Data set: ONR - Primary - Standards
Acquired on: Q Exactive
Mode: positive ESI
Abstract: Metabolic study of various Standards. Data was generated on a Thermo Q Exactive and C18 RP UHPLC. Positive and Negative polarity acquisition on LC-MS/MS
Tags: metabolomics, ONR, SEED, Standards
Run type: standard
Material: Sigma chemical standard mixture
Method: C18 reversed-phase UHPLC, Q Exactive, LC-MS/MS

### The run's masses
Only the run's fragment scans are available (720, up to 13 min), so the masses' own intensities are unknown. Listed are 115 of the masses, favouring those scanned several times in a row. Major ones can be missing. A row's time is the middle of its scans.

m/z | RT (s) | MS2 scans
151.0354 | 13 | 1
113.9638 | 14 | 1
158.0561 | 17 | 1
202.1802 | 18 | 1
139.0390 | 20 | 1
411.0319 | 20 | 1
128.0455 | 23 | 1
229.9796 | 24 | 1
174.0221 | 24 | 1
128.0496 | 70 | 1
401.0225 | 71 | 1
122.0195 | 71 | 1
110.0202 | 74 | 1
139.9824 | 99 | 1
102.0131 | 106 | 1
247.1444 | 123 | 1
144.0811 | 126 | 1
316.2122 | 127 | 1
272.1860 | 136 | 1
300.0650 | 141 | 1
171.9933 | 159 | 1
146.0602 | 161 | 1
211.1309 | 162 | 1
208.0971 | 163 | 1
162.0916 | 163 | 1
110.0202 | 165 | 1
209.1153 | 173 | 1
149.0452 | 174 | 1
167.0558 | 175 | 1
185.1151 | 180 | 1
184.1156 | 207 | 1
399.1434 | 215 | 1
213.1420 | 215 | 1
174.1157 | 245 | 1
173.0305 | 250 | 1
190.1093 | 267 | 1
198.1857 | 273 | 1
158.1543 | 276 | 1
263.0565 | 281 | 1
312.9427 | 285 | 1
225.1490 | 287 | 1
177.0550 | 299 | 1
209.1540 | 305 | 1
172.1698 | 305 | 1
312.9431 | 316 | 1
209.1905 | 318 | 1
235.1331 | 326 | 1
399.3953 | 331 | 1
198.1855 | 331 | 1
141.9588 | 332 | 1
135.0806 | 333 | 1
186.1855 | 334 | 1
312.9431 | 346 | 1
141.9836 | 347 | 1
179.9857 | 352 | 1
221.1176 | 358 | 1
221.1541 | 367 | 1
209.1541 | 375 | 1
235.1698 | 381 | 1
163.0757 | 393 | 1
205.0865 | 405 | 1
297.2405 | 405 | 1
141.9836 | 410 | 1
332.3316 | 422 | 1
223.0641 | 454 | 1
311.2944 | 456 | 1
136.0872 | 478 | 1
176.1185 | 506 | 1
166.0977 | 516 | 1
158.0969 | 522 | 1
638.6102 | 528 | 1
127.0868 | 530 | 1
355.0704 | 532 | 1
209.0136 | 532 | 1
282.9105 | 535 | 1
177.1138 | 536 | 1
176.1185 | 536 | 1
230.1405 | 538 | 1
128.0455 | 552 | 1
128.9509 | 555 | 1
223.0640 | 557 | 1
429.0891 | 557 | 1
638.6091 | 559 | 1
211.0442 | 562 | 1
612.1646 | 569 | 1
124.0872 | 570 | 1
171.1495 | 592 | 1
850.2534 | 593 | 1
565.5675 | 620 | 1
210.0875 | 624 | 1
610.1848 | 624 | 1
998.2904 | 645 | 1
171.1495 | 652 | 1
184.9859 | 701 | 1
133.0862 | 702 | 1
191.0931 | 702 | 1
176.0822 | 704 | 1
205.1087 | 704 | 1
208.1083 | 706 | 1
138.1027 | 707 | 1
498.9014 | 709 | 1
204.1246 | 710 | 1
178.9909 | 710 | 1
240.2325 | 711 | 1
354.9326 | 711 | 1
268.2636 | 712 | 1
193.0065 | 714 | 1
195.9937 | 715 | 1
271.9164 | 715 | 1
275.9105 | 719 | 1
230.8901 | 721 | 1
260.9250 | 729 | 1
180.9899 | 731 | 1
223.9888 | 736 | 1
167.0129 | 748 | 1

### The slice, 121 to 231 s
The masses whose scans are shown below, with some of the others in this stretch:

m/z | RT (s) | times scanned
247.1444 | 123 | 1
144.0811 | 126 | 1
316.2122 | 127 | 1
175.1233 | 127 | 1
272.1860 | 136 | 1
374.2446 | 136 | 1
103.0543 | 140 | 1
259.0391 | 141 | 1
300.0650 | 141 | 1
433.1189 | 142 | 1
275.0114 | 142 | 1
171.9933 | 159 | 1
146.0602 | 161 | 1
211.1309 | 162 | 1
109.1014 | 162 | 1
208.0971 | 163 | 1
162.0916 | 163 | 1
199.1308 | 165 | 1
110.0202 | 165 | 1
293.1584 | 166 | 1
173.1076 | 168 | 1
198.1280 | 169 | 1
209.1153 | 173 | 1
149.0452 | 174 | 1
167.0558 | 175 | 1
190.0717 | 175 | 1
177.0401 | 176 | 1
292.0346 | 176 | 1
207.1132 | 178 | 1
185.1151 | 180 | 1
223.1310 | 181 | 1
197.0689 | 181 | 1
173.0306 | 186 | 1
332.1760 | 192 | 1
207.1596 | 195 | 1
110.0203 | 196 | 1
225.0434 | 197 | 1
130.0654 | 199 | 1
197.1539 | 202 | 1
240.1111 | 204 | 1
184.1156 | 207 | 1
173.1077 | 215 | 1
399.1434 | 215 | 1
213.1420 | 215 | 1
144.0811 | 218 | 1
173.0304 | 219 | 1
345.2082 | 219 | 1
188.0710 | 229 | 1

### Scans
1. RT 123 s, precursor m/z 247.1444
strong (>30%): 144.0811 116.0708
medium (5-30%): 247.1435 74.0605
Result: The ion is C14H19N2O2+. (p = 0.98). Class: Indoles and derivatives.
Fragment ions:
- 74.0605: C3H8NO+ (loss of C11H11NO)
- 116.0708: C5H10NO2+ (loss of C9H9N)
- 144.0811: C10H10N+ (loss of C4H9NO2)
- 247.1435: precursor

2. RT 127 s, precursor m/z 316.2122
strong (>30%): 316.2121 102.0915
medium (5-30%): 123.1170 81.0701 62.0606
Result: Ion C16H30NO5+, likely [M+H]+ of C16H29NO5; structure open. (p = 0.92). Class: Fatty Acyls.
Structure candidates for C16H29NO5 [M+H]+, most likely first:
- COC(=O)CCC(=O)OCCN1C(C)(C)CC(O)CC1(C)C 11%
- CC1(C)CC(OC(=O)CCCC(=O)O)CC(C)(C)N1CCO (in silico) 3%
- COC(=O)CCC(=O)OC1CC(C)(C)N(CCO)C(C)(C)C1 (in silico) 3%
- none of these 83%
Fragment ions:
- 62.0606: C2H8NO+
- 81.0701: C6H9+
- 102.0915: C5H12NO+
- 123.1170: C9H15+ (loss of C7H15NO5)
- 316.2121: precursor

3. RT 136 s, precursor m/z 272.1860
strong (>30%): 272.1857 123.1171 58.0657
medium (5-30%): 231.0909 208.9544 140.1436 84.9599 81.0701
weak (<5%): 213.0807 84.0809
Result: Ion C14H26NO4+, likely [M+H]+ of C14H25NO4; structure open. (p = 0.99). Class: Fatty Acyls.
Structure candidates for C14H25NO4 [M+H]+, most likely first:
- CC1(C)CC(OC(=O)CCCC(=O)O)CC(C)(C)N1 43%
- COC(=O)CCC(=O)OC1CC(C)(C)NC(C)(C)C1 24%
- CC(CC(=O)OC1CC(C)(C)NC(C)(C)C1)C(=O)O 10%
- none of these 23%
Fragment ions:
- 58.0657: C3H8N+
- 81.0701: C6H9+ (loss of C8H17NO4)
- 84.0809: C5H10N+ (loss of C9H16O4)
- 123.1171: C9H15+ (loss of C5H11NO4)
- 140.1436: C9H18N+ (loss of C5H8O4)
- 272.1857: precursor

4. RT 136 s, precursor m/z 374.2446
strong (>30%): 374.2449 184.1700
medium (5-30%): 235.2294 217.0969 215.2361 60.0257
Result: Ranked ion formulas (unconfirmed): C21H32N3O3+, score 0.55. Top candidate: [M+H]+ of C21H31N3O3. Under C21H32N3O3+: assigned product ions: 217.0969 C12H13N2O2+, 184.1700 C11H22NO+.

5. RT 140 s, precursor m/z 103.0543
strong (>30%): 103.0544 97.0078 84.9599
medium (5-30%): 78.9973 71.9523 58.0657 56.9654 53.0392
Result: Tentative composition C8H7+. The call may need more than this one scan. Much of the strong signal is not assigned to this ion.

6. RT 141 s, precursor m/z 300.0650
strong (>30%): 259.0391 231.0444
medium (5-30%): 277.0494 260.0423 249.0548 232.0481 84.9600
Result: Ranked ion formulas (unconfirmed): C11H14N3O5S+, score 0.63. Top candidate: [M+H]+ of C11H13N3O5S. Under C11H14N3O5S+: assigned product ions: 259.0391 C9H11N2O5S+, 231.0444 C8H11N2O4S+.

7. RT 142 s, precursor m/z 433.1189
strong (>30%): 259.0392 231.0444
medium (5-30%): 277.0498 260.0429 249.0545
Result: Ranked ion formulas (unconfirmed): C19H21N4O6S+, score 0.37.

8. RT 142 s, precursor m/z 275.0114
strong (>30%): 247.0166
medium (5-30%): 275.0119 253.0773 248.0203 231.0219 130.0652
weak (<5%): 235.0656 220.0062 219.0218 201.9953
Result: Losses from the precursor: CO to 247.0166, CO2 to 231.0219.

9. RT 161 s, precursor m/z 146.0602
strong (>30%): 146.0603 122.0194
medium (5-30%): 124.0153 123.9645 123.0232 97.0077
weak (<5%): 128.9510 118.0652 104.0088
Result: Tentative composition C9H8NO+. Much of the strong signal is not assigned to this ion.

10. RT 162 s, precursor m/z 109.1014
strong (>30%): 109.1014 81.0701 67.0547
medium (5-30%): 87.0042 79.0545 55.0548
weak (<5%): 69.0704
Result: The ion is C8H13+. (p = 1.00).
Fragment ions:
- 55.0548: C4H7+ (loss of C4H6)
- 67.0547: C5H7+ (loss of C3H6)
- 69.0704: C5H9+ (loss of C3H4)
- 79.0545: C6H7+ (loss of C2H6)
- 81.0701: C6H9+ (loss of C2H4)
- 109.1014: precursor

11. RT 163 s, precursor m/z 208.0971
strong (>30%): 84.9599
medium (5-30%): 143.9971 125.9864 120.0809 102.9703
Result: Probably not a sample metabolite as such: calcium adduct ion, CaC5H18N3O3+. (p = 0.67)

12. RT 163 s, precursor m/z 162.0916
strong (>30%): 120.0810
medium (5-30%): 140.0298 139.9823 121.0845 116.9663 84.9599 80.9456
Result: The ion is C10H12NO+. (p = 1.00).
Fragment ions:
- 120.0810: C8H10N+ (loss of C2H2O)

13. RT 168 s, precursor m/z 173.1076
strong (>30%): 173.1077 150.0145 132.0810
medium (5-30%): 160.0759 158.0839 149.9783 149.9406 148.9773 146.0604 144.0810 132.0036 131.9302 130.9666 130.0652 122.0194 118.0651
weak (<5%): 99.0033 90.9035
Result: The ion is C11H13N2+. (p = 0.99).
Structure candidates for C11H14N2O [M+H-H2O]+, most likely first:
- 2-(1H-indol-3-yl)-1-(methylamino)ethanol, CNC(O)Cc1c[nH]c2ccccc12 19%
- none of these 81%
Fragment ions:
- 118.0651: C8H8N+ (loss of C3H5N)
- 130.0652: C9H8N+ (loss of C2H5N)
- 132.0810: C9H10N+ (loss of C2H3N)
- 144.0810: C10H10N+ (loss of CH3N)
- 158.0839: C10H10N2+•
- 173.1077: precursor

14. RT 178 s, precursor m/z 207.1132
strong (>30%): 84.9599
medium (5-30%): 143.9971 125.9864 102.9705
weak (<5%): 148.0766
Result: Probably not a sample metabolite as such: calcium adduct ion, CaC5H19N4O2+. (p = 0.59)

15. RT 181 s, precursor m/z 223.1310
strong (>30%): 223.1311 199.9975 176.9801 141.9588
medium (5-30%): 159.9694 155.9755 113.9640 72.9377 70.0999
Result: Reads as inorganic or metal-containing ion. (p = 0.80)

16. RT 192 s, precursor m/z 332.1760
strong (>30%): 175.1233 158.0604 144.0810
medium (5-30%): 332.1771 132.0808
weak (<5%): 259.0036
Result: Ion C21H22N3O+, likely [M+H]+ of C21H21N3O; structure open. (p = 0.96).
Fragment ions:
- 132.0808: C9H10N+
- 144.0810: C10H10N+ (loss of C11H12N2O)
- 158.0604: C10H8NO+ (loss of C11H14N2)
- 175.1233: C11H15N2+ (loss of C10H7NO)
- 332.1771: precursor

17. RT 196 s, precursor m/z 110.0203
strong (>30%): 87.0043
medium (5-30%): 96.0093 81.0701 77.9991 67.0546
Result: Unknown.

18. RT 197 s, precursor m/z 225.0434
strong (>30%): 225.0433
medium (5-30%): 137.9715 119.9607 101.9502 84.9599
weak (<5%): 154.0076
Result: Reads as inorganic or metal-containing ion. (p = 0.65)

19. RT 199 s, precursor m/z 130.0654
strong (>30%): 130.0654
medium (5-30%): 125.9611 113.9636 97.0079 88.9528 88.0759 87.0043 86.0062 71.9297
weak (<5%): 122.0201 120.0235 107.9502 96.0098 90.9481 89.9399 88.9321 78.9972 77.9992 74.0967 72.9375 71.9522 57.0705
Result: Tentative composition C9H8N+. The call may need more than this one scan.

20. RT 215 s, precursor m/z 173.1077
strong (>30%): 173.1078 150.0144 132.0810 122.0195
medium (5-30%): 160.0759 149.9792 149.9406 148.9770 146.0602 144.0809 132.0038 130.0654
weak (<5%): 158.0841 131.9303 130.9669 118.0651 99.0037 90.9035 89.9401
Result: The ion is C11H13N2+.

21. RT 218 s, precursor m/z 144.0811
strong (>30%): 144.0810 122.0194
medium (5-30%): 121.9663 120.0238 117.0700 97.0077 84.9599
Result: Tentative composition C10H10N+. May be an in-source fragment.

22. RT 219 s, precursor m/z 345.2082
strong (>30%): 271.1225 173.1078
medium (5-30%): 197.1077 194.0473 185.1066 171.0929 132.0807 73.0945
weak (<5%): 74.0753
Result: The ion is C22H25N4+. (p = 1.00).
Fragment ions:
- 132.0807: C9H10N+
- 173.1078: C11H13N2+ (loss of C11H12N2)
- 185.1066: C12H13N2+ (loss of C10H12N2)
- 197.1077: C13H13N2+ (loss of C9H12N2)
- 271.1225: C19H15N2+ (loss of C3H10N2)

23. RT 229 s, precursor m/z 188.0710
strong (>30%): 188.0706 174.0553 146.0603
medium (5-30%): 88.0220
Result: The ion is C11H10NO2+. (p = 1.00).
Fragment ions:
- 146.0603: C9H8NO+ (loss of C2H2O)
- 174.0553: C10H8NO2+ (loss of CH2)
- 188.0706: precursor

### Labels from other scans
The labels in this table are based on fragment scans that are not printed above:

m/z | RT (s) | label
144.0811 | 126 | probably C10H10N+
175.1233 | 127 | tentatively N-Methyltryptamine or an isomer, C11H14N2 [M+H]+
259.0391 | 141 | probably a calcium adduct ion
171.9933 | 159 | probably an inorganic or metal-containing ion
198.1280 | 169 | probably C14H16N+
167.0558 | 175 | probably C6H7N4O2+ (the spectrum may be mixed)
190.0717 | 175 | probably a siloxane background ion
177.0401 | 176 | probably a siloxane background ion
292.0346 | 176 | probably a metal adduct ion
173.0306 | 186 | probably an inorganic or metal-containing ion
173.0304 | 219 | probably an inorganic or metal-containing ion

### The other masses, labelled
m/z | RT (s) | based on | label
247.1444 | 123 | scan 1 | C14H19N2O2+
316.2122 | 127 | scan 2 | probably C16H29NO5 [M+H]+
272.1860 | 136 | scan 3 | probably C14H25NO4 [M+H]+
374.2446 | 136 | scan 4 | unknown
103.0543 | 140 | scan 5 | tentatively C8H7+ (the spectrum may be mixed)
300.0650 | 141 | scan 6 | unknown
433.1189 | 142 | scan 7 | unknown
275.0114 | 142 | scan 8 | unknown
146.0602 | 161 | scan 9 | tentatively C9H8NO+ (the spectrum may be mixed)
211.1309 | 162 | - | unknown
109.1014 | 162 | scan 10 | C8H13+
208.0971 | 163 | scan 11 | probably a calcium adduct ion
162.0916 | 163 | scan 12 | C10H12NO+
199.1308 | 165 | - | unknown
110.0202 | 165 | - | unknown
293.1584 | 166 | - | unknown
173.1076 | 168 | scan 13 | C11H13N2+
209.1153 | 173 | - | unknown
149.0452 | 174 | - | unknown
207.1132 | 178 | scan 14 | probably a calcium adduct ion
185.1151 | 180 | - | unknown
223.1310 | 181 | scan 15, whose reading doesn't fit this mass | unknown
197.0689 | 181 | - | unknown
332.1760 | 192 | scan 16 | probably C21H21N3O [M+H]+
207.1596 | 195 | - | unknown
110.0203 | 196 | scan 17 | unknown
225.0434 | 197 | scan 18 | probably an inorganic or metal-containing ion
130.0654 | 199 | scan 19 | tentatively C9H8N+
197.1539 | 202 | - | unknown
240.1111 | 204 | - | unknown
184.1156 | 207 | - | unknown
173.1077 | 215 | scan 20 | probably C11H13N2+
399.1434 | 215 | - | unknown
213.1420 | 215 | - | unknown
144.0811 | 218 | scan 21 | tentatively C10H10N+
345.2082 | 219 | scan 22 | C22H25N4+
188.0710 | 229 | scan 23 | C11H10NO2+